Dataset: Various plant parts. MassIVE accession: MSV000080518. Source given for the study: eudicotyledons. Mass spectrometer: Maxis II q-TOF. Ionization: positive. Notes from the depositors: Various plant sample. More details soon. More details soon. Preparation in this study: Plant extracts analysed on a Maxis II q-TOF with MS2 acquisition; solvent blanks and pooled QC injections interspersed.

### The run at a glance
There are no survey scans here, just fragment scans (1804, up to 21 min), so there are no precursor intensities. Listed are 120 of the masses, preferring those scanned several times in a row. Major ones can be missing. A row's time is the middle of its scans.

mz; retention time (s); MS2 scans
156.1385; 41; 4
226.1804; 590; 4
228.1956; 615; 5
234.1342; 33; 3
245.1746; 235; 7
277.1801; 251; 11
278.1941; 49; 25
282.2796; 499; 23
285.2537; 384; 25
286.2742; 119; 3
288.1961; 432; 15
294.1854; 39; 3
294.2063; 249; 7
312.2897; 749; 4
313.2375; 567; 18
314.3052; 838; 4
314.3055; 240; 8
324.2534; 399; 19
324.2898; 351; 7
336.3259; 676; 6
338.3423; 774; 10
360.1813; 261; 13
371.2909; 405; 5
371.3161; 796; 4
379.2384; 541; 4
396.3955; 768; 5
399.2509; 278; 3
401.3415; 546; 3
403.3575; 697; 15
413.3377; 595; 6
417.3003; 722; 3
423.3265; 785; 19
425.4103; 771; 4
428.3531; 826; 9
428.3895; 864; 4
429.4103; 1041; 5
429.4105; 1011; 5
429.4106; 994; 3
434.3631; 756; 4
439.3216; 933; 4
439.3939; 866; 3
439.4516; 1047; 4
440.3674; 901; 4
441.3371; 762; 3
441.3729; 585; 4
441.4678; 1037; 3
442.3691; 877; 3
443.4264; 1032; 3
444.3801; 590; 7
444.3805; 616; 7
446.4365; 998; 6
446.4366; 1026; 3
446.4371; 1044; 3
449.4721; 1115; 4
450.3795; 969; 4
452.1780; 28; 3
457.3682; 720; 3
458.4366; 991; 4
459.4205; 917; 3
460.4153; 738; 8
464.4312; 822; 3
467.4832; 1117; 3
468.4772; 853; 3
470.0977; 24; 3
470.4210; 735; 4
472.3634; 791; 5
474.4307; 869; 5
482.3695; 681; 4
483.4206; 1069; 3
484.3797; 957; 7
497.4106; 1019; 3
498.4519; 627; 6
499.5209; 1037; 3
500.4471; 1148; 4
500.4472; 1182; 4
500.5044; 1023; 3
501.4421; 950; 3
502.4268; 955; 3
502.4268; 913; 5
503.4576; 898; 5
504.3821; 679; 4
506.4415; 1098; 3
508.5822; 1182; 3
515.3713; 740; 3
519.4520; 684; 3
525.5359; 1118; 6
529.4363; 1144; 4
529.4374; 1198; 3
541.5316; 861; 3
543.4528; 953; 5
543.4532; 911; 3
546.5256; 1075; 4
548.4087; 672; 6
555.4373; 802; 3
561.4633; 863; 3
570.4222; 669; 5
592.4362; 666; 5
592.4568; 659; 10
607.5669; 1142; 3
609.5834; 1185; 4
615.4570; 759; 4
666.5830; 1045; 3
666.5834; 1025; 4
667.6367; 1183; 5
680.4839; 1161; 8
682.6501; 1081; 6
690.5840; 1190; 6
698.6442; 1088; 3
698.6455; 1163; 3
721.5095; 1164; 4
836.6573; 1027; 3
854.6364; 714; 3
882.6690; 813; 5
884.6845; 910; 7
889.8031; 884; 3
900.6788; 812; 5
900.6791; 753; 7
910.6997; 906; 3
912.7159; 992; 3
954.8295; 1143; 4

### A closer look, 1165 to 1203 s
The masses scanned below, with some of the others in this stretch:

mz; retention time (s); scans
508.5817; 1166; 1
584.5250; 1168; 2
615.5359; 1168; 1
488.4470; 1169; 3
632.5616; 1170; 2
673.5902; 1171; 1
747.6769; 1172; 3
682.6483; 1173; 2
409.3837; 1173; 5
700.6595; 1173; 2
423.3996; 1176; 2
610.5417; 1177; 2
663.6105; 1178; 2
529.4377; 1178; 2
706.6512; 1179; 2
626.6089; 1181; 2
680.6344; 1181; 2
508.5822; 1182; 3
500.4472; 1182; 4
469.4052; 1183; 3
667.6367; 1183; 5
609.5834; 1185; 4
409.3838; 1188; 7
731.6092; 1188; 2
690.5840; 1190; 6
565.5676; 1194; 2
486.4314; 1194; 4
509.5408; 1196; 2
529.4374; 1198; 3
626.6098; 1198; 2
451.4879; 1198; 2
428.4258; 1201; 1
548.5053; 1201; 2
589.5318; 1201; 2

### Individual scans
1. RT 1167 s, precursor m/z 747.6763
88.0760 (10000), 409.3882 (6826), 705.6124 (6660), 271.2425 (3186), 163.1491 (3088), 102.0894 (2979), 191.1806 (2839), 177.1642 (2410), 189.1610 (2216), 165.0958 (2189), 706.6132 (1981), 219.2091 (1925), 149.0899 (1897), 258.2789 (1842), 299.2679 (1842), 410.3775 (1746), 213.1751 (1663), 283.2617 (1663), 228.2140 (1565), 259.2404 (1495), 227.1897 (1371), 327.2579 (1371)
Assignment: Tentative composition C50H87N2O2+. Another ion of the same compound would help confirm this.

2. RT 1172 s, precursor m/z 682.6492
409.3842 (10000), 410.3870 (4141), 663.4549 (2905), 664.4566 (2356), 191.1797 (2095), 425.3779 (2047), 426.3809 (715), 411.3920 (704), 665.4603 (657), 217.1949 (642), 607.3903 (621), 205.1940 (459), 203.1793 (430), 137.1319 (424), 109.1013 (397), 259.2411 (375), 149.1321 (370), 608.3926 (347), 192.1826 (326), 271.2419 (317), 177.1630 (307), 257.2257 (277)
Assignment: Ion C46H84NO2+, likely [M+NH4]+ of C46H80O2; structure open. Estimated probability 0.90.
Annotated peaks:
- 425.3779 = C30H49O+
- 409.3842 = C30H49+
- 217.1949 = C16H25+
- 205.1940 = C15H25+
- 203.1793 = C15H23+

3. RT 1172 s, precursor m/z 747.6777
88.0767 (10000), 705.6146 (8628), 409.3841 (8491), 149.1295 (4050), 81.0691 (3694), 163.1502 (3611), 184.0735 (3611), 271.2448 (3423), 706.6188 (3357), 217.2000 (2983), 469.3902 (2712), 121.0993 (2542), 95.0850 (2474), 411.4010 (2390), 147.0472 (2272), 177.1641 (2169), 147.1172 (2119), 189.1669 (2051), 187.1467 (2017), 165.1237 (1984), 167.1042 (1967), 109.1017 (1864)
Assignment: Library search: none. No formula scored well. Low-mass fragments fit 147.1172 C11H15+, 109.1017 C8H13+, 95.0850 C7H11+, 81.0691 C6H9+.

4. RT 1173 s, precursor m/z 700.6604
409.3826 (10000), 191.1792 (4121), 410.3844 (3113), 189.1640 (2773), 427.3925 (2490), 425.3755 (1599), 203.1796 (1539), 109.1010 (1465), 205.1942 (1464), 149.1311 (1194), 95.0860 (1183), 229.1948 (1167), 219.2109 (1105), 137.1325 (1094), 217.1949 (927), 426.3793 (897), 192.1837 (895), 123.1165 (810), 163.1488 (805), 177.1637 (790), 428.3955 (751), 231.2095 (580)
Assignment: Tentative composition C46H86NO3+. Another ion of the same compound would help confirm this. Estimated probability 0.84.
Annotated peaks:
- 427.3925 = C30H51O+
- 231.2095 = C17H27+
- 229.1948 = C17H25+
- 219.2109 = C16H27+
- 217.1949 = C16H25+
- 205.1942 = C15H25+
- 203.1796 = C15H23+
- 189.1640 = C14H21+
- 177.1637 = C13H21+
- 109.1010 = C8H13+
- 95.0860 = C7H11+

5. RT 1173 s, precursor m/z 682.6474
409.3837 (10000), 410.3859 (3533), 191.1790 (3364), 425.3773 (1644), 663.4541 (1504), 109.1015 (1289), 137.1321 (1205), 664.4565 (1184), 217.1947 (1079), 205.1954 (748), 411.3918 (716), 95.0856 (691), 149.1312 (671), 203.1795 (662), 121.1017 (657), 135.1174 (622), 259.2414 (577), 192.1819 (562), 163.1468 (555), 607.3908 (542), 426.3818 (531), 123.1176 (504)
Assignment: Ion C46H84NO2+, likely [M+NH4]+ of C46H80O2; structure open. Estimated probability 0.92.
Annotated peaks:
- 425.3773 = C30H49O+
- 409.3837 = C30H49+
- 259.2414 = C19H31+
- 217.1947 = C16H25+
- 205.1954 = C15H25+
- 203.1795 = C15H23+
- 109.1015 = C8H13+
- 95.0856 = C7H11+

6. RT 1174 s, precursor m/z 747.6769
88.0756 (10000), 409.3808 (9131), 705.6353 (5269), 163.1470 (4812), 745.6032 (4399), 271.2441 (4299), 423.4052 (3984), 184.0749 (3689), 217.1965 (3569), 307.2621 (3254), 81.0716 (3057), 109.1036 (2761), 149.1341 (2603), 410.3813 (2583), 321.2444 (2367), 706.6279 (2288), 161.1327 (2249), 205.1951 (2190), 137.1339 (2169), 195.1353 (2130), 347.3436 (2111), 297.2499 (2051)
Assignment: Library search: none. No formula scored well. Low-mass fragments fit 161.1327 C12H17+, 88.0756 C4H10NO+.

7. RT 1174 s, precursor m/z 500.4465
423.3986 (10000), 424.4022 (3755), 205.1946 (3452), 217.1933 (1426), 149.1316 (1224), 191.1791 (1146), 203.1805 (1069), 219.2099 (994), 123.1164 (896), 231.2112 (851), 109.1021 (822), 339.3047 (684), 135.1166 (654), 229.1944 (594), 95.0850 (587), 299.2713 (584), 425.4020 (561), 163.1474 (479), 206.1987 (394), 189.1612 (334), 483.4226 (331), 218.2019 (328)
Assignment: Ion C33H58NO2+, likely [M+NH4]+ of C33H54O2; structure open. Estimated probability 0.95.
Annotated peaks:
- 423.3986 = C31H51+
- 339.3047 = C25H39+
- 299.2713 = C22H35+
- 231.2112 = C17H27+
- 229.1944 = C17H25+
- 219.2099 = C16H27+
- 205.1946 = C15H25+
- 95.0850 = C7H11+

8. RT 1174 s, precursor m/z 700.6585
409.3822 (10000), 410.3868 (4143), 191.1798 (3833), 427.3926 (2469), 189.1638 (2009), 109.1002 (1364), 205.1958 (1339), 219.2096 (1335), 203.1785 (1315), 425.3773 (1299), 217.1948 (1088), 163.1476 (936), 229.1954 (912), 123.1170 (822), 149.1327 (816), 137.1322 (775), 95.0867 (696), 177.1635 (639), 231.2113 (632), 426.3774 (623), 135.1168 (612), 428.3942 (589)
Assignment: Tentative composition C46H86NO3+. Another ion of the same compound would help confirm this.

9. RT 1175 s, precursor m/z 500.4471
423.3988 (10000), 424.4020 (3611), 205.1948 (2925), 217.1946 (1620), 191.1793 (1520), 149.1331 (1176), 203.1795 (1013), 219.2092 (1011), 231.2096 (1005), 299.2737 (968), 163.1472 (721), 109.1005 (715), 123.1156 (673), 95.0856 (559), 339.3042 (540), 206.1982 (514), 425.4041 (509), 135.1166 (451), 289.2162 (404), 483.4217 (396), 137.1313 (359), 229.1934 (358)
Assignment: Ion C33H58NO2+, likely [M+NH4]+ of C33H54O2; structure open. Estimated probability 0.95.
Annotated peaks:
- 423.3988 = C31H51+
- 339.3042 = C25H39+
- 299.2737 = C22H35+
- 289.2162 = C19H29O2+
- 231.2096 = C17H27+
- 219.2092 = C16H27+
- 217.1946 = C16H25+
- 205.1948 = C15H25+
- 203.1795 = C15H23+
- 109.1005 = C8H13+
- 95.0856 = C7H11+

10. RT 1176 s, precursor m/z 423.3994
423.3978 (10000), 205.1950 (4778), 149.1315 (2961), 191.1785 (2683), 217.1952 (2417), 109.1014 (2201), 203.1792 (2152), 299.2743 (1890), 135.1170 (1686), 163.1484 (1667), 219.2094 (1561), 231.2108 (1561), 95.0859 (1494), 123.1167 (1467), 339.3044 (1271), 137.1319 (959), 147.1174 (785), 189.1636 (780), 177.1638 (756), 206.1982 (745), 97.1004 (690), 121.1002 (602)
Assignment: Tentative composition C31H51+. Estimated probability 0.80.
Annotated peaks:
- 423.3978 = precursor
- 339.3044 = C25H39+
- 299.2743 = C22H35+
- 231.2108 = C17H27+
- 219.2094 = C16H27+
- 217.1952 = C16H25+
- 205.1950 = C15H25+
- 203.1792 = C15H23+
- 189.1636 = C14H21+
- 177.1638 = C13H21+
- 147.1174 = C11H15+
- 109.1014 = C8H13+
- 97.1004 = C7H13+
- 95.0859 = C7H11+

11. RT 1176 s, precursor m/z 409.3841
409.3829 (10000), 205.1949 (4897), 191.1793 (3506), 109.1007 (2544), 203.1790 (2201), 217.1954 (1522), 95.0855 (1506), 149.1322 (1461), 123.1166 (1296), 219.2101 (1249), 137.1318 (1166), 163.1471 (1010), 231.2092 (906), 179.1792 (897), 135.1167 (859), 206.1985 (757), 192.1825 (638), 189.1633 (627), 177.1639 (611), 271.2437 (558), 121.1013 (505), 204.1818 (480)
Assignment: Ion formula C30H49+; adduct and structure open. May be an in-source fragment. Estimated probability 1.00.
Annotated peaks:
- 409.3829 = precursor
- 231.2092 = C17H27+
- 219.2101 = C16H27+
- 217.1954 = C16H25+
- 205.1949 = C15H25+
- 203.1790 = C15H23+
- 189.1633 = C14H21+
- 179.1792 = C13H23+
- 177.1639 = C13H21+
- 109.1007 = C8H13+
- 95.0855 = C7H11+

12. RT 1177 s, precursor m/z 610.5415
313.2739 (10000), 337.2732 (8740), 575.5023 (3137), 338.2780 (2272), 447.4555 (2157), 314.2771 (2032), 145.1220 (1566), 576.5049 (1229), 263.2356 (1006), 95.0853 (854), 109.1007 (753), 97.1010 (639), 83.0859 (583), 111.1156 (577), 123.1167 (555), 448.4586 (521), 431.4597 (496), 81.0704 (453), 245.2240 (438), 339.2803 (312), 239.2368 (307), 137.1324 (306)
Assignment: Lipid: DG 16:0_18:2 (C37H68O5, [M+NH4]+).
Annotated peaks:
- 575.5023 = C37H67O4+
- 447.4555 = C31H59O+
- 431.4597 = C31H59+
- 337.2732 = C21H37O3+
- 313.2739 = C19H37O3+
- 263.2356 = C18H31O+
- 145.1220 = C8H17O2+
- 109.1007 = C8H13+
- 97.1010 = C7H13+
- 95.0853 = C7H11+
- 83.0859 = C6H11+
- 81.0704 = C6H9+

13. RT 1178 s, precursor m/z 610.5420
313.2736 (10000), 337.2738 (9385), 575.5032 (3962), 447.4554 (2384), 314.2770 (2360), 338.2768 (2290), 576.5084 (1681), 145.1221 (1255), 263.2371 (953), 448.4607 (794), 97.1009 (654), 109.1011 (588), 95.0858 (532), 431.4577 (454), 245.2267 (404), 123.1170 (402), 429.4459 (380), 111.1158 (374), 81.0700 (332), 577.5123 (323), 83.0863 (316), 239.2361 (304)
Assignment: Fragments are those of a diacylglycerol. Mass fits DG 16:0_18:2, C37H68O5, as [M+NH4]+.
Annotated peaks:
- 575.5032 = C37H67O4+
- 447.4554 = C31H59O+
- 337.2738 = C21H37O3+
- 313.2736 = C19H37O3+
- 263.2371 = C18H31O+
- 245.2267 = C18H29+
- 145.1221 = C8H17O2+
- 109.1011 = C8H13+
- 97.1009 = C7H13+
- 95.0858 = C7H11+

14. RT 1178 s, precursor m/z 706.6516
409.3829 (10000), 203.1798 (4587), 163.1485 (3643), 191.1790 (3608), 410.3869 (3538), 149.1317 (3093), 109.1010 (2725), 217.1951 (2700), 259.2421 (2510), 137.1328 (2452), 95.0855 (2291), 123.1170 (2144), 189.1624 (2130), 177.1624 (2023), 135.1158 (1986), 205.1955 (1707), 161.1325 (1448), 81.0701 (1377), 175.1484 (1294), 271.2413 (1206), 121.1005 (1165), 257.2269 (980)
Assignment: Ion C48H84NO2+, likely [M+NH4]+ of C48H80O2; structure open. Estimated probability 0.96.
Annotated peaks:
- 409.3829 = C30H49+
- 271.2413 = C20H31+
- 259.2421 = C19H31+
- 257.2269 = C19H29+
- 217.1951 = C16H25+
- 205.1955 = C15H25+
- 203.1798 = C15H23+
- 189.1624 = C14H21+
- 175.1484 = C13H19+
- 161.1325 = C12H17+
- 109.1010 = C8H13+
- 95.0855 = C7H11+
- 81.0701 = C6H9+
Structure candidates for C48H80O2 [M+NH4]+, most likely first:
- CCCCCC=CCC=CCCCCCCCC(=O)OC1CCC2(C)C3=C(CCC2C1(C)C)C1(C)CCC(C(C)CCC=C(C)C)C1(C)CC3: 36%
- C=C(C)C1CCC2(C)CCC3(C)C(CCC4C5(C)CCC(OC(=O)CC=CCCCCCCCC=CCCCCC)C(C)(C)C5CCC43C)C12: 10%
- not listed: 54%

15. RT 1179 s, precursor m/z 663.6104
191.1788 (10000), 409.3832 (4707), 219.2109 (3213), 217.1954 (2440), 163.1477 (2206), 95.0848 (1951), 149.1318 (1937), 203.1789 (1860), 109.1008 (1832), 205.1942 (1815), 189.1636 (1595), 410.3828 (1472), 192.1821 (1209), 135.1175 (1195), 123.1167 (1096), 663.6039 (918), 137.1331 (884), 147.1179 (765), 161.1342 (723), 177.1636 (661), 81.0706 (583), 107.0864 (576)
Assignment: Ion C46H79O2+, likely [M+H]+ of C46H78O2; structure open. Estimated probability 0.89. Class: Prenol lipids.
Annotated peaks:
- 663.6039 = precursor
- 409.3832 = C30H49+
- 219.2109 = C16H27+
- 217.1954 = C16H25+
- 205.1942 = C15H25+
- 203.1789 = C15H23+
- 189.1636 = C14H21+
- 177.1636 = C13H21+
- 109.1008 = C8H13+
- 95.0848 = C7H11+
- 81.0706 = C6H9+
Structure candidates for C46H78O2 [M+H]+, most likely first:
- C=C(C)C1CCC2(C)CCC3(C)C(CCC4C5(C)CCC(OC(=O)CCCCCCCC=CCCCCCC)C(C)(C)C5CCC43C)C12 (in silico): 6%
- CCCCCCC=CCCCCCCCC(=O)OC1CCC2(C)C(CCC3(C)C2CCC2C4=CC(C)(C)CCC4(C)CCC23C)C1(C)C (in silico): 5%
- not listed: 89%

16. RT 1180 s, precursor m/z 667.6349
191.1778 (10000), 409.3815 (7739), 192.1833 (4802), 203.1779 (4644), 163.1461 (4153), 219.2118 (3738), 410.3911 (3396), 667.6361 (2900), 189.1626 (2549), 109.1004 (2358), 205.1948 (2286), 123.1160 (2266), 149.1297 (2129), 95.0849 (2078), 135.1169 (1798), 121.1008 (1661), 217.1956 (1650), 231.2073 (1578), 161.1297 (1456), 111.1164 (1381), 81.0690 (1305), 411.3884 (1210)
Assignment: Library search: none. No formula scored well. Low-mass fragments fit 111.1164 C8H15+, 109.1004 C8H13+, 95.0849 C7H11+, 81.0690 C6H9+.

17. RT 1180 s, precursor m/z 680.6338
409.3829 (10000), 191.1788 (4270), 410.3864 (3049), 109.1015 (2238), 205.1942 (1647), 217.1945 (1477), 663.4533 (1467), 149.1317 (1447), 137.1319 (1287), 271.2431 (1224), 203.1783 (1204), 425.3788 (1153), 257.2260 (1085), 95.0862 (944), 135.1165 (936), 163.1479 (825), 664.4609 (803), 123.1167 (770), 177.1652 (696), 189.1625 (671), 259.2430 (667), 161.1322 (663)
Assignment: Elutes with scan 15, and the two masses fit one molecule, C46H78O2, as [M+H]+ there and [M+NH4]+ here. So this ion is probably C46H82NO2+.
Annotated peaks:
- 425.3788 = C30H49O+
- 409.3829 = C30H49+
- 271.2431 = C20H31+
- 259.2430 = C19H31+
- 257.2260 = C19H29+
- 217.1945 = C16H25+
- 205.1942 = C15H25+
- 203.1783 = C15H23+
- 189.1625 = C14H21+
- 161.1322 = C12H17+
- 109.1015 = C8H13+
- 95.0862 = C7H11+
Structure candidates for C46H78O2 [M+NH4]+, most likely first:
- lanosteryl palmitoleate, CCCCCCC=CCCCCCCCC(=O)OC1CCC2(C)C3=C(CCC2C1(C)C)C1(C)CCC(C(C)CCC=C(C)C)C1(C)CC3: 12%
- C=C(C)C1CCC2(C)CCC3(C)C(CCC4C5(C)CCC(OC(=O)CCCCCCCC=CCCCCCC)C(C)(C)C5CCC43C)C12 (in silico): 8%
- not listed: 80%

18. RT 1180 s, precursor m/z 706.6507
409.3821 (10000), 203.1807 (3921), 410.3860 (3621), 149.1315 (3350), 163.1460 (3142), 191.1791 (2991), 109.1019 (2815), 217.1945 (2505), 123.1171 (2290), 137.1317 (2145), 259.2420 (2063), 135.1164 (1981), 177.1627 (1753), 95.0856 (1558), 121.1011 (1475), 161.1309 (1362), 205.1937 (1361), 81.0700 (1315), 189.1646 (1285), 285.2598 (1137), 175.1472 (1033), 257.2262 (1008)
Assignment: Ion C48H84NO2+, likely [M+NH4]+ of C48H80O2; structure open. Estimated probability 0.96.
Annotated peaks:
- 409.3821 = C30H49+
- 259.2420 = C19H31+
- 257.2262 = C19H29+
- 217.1945 = C16H25+
- 205.1937 = C15H25+
- 189.1646 = C14H21+
- 177.1627 = C13H21+
- 175.1472 = C13H19+
- 109.1019 = C8H13+
- 95.0856 = C7H11+
- 81.0700 = C6H9+
Structure candidates for C48H80O2 [M+NH4]+, most likely first:
- CCCCCC=CCC=CCCCCCCCC(=O)OC1CCC2(C)C3=C(CCC2C1(C)C)C1(C)CCC(C(C)CCC=C(C)C)C1(C)CC3: 36%
- C=C(C)C1CCC2(C)CCC3(C)C(CCC4C5(C)CCC(OC(=O)CC=CCCCCCCCC=CCCCCC)C(C)(C)C5CCC43C)C12: 10%
- not listed: 54%

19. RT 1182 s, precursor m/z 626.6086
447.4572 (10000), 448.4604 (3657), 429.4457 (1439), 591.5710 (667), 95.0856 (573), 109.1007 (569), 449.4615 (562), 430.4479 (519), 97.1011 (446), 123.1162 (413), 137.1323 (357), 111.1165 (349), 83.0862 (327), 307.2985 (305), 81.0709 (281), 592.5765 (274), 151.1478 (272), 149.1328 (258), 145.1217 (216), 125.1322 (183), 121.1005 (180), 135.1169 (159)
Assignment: Tentative composition C39H80NO4+. Another ion of the same compound would help confirm this. Much of the strong signal is not assigned to this ion.

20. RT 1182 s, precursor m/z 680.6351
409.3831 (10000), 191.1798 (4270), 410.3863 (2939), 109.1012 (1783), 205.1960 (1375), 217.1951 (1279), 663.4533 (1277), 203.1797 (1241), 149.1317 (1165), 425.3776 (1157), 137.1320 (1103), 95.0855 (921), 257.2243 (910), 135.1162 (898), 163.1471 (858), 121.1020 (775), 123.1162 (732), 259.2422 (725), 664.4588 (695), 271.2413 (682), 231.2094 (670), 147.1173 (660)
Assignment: Elutes with scan 15, and together they fit one molecule, C46H78O2, as [M+H]+ there and [M+NH4]+ here. So this ion is probably C46H82NO2+.
Annotated peaks:
- 425.3776 = C30H49O+
- 409.3831 = C30H49+
- 271.2413 = C20H31+
- 259.2422 = C19H31+
- 231.2094 = C17H27+
- 217.1951 = C16H25+
- 203.1797 = C15H23+
- 147.1173 = C11H15+
- 109.1012 = C8H13+
- 95.0855 = C7H11+
Structure candidates for C46H78O2 [M+NH4]+, most likely first:
- lanosteryl palmitoleate, CCCCCCC=CCCCCCCCC(=O)OC1CCC2(C)C3=C(CCC2C1(C)C)C1(C)CCC(C(C)CCC=C(C)C)C1(C)CC3: 12%
- C=C(C)C1CCC2(C)CCC3(C)C(CCC4C5(C)CCC(OC(=O)CCCCCCCC=CCCCCCC)C(C)(C)C5CCC43C)C12 (in silico): 5%
- not listed: 83%

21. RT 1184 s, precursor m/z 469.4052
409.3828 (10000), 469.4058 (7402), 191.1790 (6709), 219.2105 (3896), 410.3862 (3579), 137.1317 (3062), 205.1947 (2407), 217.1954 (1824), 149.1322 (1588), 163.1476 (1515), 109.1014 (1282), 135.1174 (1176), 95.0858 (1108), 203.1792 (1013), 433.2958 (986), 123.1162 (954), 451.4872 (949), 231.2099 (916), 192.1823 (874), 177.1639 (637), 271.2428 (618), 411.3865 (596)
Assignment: Ion C32H53O2+, likely [M+H]+ of C32H52O2; structure open. Estimated probability 0.73.
Annotated peaks:
- 469.4058 = precursor
- 409.3828 = C30H49+
- 271.2428 = C20H31+
- 231.2099 = C17H27+
- 219.2105 = C16H27+
- 217.1954 = C16H25+
- 205.1947 = C15H25+
- 203.1792 = C15H23+
- 177.1639 = C13H21+
- 109.1014 = C8H13+
- 95.0858 = C7H11+
Structure candidates for C32H52O2 [M+H]+, most likely first:
- beta-amyrin acetate, CC(=O)OC1CCC2(C)C(CCC3(C)C2CC=C2C4CC(C)(C)CCC4(C)CCC23C)C1(C)C: 7%
- CC(=O)OC1CCC2(C)C(CCC3(C)C2CC=C2C4C(C)C(C)CCC4(C)CCC23C)C1(C)C: 7%
- not listed: 86%

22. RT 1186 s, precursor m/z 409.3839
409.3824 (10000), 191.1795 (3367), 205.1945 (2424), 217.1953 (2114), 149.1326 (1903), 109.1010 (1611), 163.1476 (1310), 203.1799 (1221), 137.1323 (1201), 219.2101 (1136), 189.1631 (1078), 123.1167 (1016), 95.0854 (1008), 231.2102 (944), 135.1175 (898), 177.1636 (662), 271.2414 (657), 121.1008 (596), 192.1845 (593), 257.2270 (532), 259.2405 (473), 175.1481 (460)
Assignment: Ion formula C30H49+; adduct and structure open. Estimated probability 1.00.
Annotated peaks:
- 409.3824 = precursor
- 271.2414 = C20H31+
- 259.2405 = C19H31+
- 257.2270 = C19H29+
- 231.2102 = C17H27+
- 219.2101 = C16H27+
- 217.1953 = C16H25+
- 205.1945 = C15H25+
- 203.1799 = C15H23+
- 189.1631 = C14H21+
- 177.1636 = C13H21+
- 175.1481 = C13H19+
- 109.1010 = C8H13+
- 95.0854 = C7H11+

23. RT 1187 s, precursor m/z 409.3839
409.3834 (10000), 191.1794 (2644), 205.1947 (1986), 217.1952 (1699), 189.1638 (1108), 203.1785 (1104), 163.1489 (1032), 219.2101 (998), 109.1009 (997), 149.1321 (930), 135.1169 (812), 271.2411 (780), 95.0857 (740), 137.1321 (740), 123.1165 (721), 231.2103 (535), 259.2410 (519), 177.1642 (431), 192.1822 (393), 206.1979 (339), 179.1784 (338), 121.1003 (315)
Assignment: Ion formula C30H49+; adduct and structure open. Estimated probability 1.00.
Annotated peaks:
- 409.3834 = precursor
- 271.2411 = C20H31+
- 259.2410 = C19H31+
- 231.2103 = C17H27+
- 219.2101 = C16H27+
- 217.1952 = C16H25+
- 205.1947 = C15H25+
- 203.1785 = C15H23+
- 189.1638 = C14H21+
- 179.1784 = C13H23+
- 177.1642 = C13H21+
- 109.1009 = C8H13+
- 95.0857 = C7H11+

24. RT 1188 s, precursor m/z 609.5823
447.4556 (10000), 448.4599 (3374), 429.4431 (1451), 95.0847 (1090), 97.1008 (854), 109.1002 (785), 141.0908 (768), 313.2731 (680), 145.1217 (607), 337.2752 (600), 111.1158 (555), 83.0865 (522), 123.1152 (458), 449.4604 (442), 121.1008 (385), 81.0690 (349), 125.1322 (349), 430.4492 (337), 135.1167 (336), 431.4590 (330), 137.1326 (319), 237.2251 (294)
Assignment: Tentative composition C39H77O4+. Estimated probability 0.79.
Annotated peaks:
- 447.4556 = C31H59O+
- 313.2731 = C19H37O3+
- 145.1217 = C8H17O2+
- 141.0908 = C8H13O2+
- 111.1158 = C8H15+
- 109.1002 = C8H13+
- 97.1008 = C7H13+
- 95.0847 = C7H11+

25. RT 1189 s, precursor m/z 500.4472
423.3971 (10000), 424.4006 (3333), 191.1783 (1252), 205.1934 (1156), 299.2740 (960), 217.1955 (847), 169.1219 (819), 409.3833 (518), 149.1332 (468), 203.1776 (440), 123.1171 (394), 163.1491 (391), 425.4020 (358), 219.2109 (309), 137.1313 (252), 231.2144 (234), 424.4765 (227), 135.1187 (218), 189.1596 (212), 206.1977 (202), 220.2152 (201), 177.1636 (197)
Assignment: Ion C33H58NO2+, likely [M+NH4]+ of C33H54O2; structure open. Estimated probability 0.93.
Annotated peaks:
- 423.3971 = C31H51+
- 409.3833 = C30H49+
- 299.2740 = C22H35+
- 217.1955 = C16H25+
- 169.1219 = C10H17O2+

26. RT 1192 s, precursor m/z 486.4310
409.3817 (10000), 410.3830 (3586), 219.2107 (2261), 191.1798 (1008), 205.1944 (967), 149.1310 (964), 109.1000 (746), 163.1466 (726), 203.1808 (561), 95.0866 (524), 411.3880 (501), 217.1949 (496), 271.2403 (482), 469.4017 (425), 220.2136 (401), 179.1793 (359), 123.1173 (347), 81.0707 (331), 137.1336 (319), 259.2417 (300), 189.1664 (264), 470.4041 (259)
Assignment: Ion C32H56NO2+, likely [M+NH4]+ of C32H52O2; structure open. Estimated probability 0.93.
Annotated peaks:
- 469.4017 = C32H53O2+
- 409.3817 = C30H49+
- 271.2403 = C20H31+
- 219.2107 = C16H27+
- 217.1949 = C16H25+
- 205.1944 = C15H25+
Structure candidates for C32H52O2 [M+NH4]+, most likely first:
- lupeol acetate, C=C(C)C1CCC2(C)CCC3(C)C(CCC4C5(C)CCC(OC(C)=O)C(C)(C)C5CCC43C)C12: 19%
- taraxasterol acetate, C=C1CCC2(C)CCC3(C)C(CCC4C5(C)CCC(OC(C)=O)C(C)(C)C5CCC43C)C2C1C: 12%
- Germanicol acetate, CC(=O)OC1CCC2(C)C(CCC3(C)C2CCC2C4=CC(C)(C)CCC4(C)CCC23C)C1(C)C: 9%
- not listed: 60%

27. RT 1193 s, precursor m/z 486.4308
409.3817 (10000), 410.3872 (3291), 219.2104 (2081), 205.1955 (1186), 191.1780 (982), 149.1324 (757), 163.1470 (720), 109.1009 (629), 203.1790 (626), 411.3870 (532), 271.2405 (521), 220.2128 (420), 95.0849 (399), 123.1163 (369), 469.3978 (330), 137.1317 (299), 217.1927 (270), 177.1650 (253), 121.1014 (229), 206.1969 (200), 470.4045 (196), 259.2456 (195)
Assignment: Ion C32H56NO2+, likely [M+NH4]+ of C32H52O2; structure open. Estimated probability 0.93.
Annotated peaks:
- 409.3817 = C30H49+
- 271.2405 = C20H31+
- 219.2104 = C16H27+
- 205.1955 = C15H25+
- 203.1790 = C15H23+
- 109.1009 = C8H13+
Structure candidates for C32H52O2 [M+NH4]+, most likely first:
- lupeol acetate, C=C(C)C1CCC2(C)CCC3(C)C(CCC4C5(C)CCC(OC(C)=O)C(C)(C)C5CCC43C)C12: 19%
- taraxasterol acetate, C=C1CCC2(C)CCC3(C)C(CCC4C5(C)CCC(OC(C)=O)C(C)(C)C5CCC43C)C2C1C: 12%
- Germanicol acetate, CC(=O)OC1CCC2(C)C(CCC3(C)C2CCC2C4=CC(C)(C)CCC4(C)CCC23C)C1(C)C: 9%
- not listed: 60%

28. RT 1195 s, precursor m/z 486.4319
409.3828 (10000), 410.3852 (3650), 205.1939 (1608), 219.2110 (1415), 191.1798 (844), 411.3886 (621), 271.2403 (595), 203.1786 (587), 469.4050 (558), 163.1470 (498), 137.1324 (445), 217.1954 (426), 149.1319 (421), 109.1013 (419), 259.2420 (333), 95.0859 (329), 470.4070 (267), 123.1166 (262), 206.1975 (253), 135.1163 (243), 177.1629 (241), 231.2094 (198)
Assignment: Ion C32H56NO2+, likely [M+NH4]+ of C32H52O2; structure open. Estimated probability 0.94.
Annotated peaks:
- 469.4050 = C32H53O2+
- 409.3828 = C30H49+
- 271.2403 = C20H31+
- 219.2110 = C16H27+
- 217.1954 = C16H25+
- 205.1939 = C15H25+
- 203.1786 = C15H23+
- 109.1013 = C8H13+
Structure candidates for C32H52O2 [M+NH4]+, most likely first:
- lupeol acetate, C=C(C)C1CCC2(C)CCC3(C)C(CCC4C5(C)CCC(OC(C)=O)C(C)(C)C5CCC43C)C12: 19%
- taraxasterol acetate, C=C1CCC2(C)CCC3(C)C(CCC4C5(C)CCC(OC(C)=O)C(C)(C)C5CCC43C)C2C1C: 12%
- Germanicol acetate, CC(=O)OC1CCC2(C)C(CCC3(C)C2CCC2C4=CC(C)(C)CCC4(C)CCC23C)C1(C)C: 9%
- not listed: 60%

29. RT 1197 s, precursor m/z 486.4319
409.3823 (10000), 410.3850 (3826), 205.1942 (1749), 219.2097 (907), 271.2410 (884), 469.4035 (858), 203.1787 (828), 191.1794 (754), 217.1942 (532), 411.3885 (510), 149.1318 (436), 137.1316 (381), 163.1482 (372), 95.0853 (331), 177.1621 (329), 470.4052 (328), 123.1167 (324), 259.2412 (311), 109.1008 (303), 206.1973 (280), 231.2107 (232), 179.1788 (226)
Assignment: Ion C32H56NO2+, likely [M+NH4]+ of C32H52O2; structure open. Estimated probability 0.93. Class: Prenol lipids.
Annotated peaks:
- 469.4035 = C32H53O2+
- 409.3823 = C30H49+
- 271.2410 = C20H31+
- 219.2097 = C16H27+
- 217.1942 = C16H25+
- 205.1942 = C15H25+
- 203.1787 = C15H23+
Structure candidates for C32H52O2 [M+NH4]+, most likely first:
- lupeol acetate, C=C(C)C1CCC2(C)CCC3(C)C(CCC4C5(C)CCC(OC(C)=O)C(C)(C)C5CCC43C)C12: 19%
- taraxasterol acetate, C=C1CCC2(C)CCC3(C)C(CCC4C5(C)CCC(OC(C)=O)C(C)(C)C5CCC43C)C2C1C: 12%
- Germanicol acetate, CC(=O)OC1CCC2(C)C(CCC3(C)C2CCC2C4=CC(C)(C)CCC4(C)CCC23C)C1(C)C: 9%
- not listed: 60%

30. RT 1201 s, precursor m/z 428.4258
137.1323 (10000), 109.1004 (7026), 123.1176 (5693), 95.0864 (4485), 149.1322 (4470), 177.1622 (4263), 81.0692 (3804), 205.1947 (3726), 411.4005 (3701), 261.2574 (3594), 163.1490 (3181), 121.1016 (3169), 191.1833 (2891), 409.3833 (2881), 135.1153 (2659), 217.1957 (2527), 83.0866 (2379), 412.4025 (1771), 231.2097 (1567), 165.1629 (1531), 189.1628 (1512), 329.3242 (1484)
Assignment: Ion formula C30H54N+; adduct and structure open. Estimated probability 0.99.
Annotated peaks:
- 261.2574 = C19H33+
- 231.2097 = C17H27+
- 217.1957 = C16H25+
- 205.1947 = C15H25+
- 189.1628 = C14H21+
- 165.1629 = C12H21+
- 109.1004 = C8H13+
- 81.0692 = C6H9+

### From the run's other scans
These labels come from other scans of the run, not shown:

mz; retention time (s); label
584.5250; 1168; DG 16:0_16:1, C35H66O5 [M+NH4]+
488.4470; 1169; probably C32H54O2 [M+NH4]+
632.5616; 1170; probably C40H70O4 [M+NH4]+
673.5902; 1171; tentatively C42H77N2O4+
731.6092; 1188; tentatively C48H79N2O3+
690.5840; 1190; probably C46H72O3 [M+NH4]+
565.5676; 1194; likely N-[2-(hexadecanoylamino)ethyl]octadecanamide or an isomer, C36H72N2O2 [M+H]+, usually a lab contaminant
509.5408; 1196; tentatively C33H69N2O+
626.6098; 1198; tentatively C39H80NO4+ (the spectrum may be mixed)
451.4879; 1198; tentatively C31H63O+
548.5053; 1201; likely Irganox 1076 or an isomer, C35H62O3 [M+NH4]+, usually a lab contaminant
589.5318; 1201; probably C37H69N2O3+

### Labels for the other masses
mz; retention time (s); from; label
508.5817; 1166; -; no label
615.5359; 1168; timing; probably [M+H]+ of the molecule that gives 632.5616 (C40H70O4)
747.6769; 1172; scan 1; tentatively C50H87N2O2+
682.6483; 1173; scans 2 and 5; probably C46H80O2 [M+NH4]+
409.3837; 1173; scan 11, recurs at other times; C30H49+ (perhaps background, or a peak's tail)
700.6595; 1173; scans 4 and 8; tentatively C46H86NO3+
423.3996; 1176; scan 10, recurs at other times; tentatively C31H51+ (perhaps background, or a peak's tail)
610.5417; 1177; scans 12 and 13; DG 16:0_18:2, C37H68O5 [M+NH4]+
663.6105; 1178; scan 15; probably C46H78O2 [M+H]+
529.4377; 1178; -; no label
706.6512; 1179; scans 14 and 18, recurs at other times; probably C48H80O2 [M+NH4]+ (perhaps background, or a peak's tail)
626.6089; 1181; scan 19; tentatively C39H80NO4+ (the spectrum may be mixed)
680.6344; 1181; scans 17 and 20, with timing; probably [M+NH4]+ of the molecule that gives 663.6105 (C46H78O2)
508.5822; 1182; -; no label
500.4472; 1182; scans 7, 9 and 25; probably C33H54O2 [M+NH4]+
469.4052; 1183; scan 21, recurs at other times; probably C32H52O2 [M+H]+ (perhaps background, or a peak's tail)
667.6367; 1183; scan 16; no label
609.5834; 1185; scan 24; tentatively C39H77O4+
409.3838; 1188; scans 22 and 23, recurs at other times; C30H49+ (perhaps background, or a peak's tail)
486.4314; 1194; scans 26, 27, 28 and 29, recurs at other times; probably C32H52O2 [M+NH4]+ (perhaps background, or a peak's tail)
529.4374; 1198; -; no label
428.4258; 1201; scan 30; C30H54N+

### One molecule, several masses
- At 1170 s, 2 masses probably come from one molecule, C40H70O4: 632.5616 [M+NH4]+ and 615.5359 [M+H]+.
- At 1178 s, 2 masses probably come from one molecule, C46H78O2: 663.6105 [M+H]+ and 680.6344 [M+NH4]+.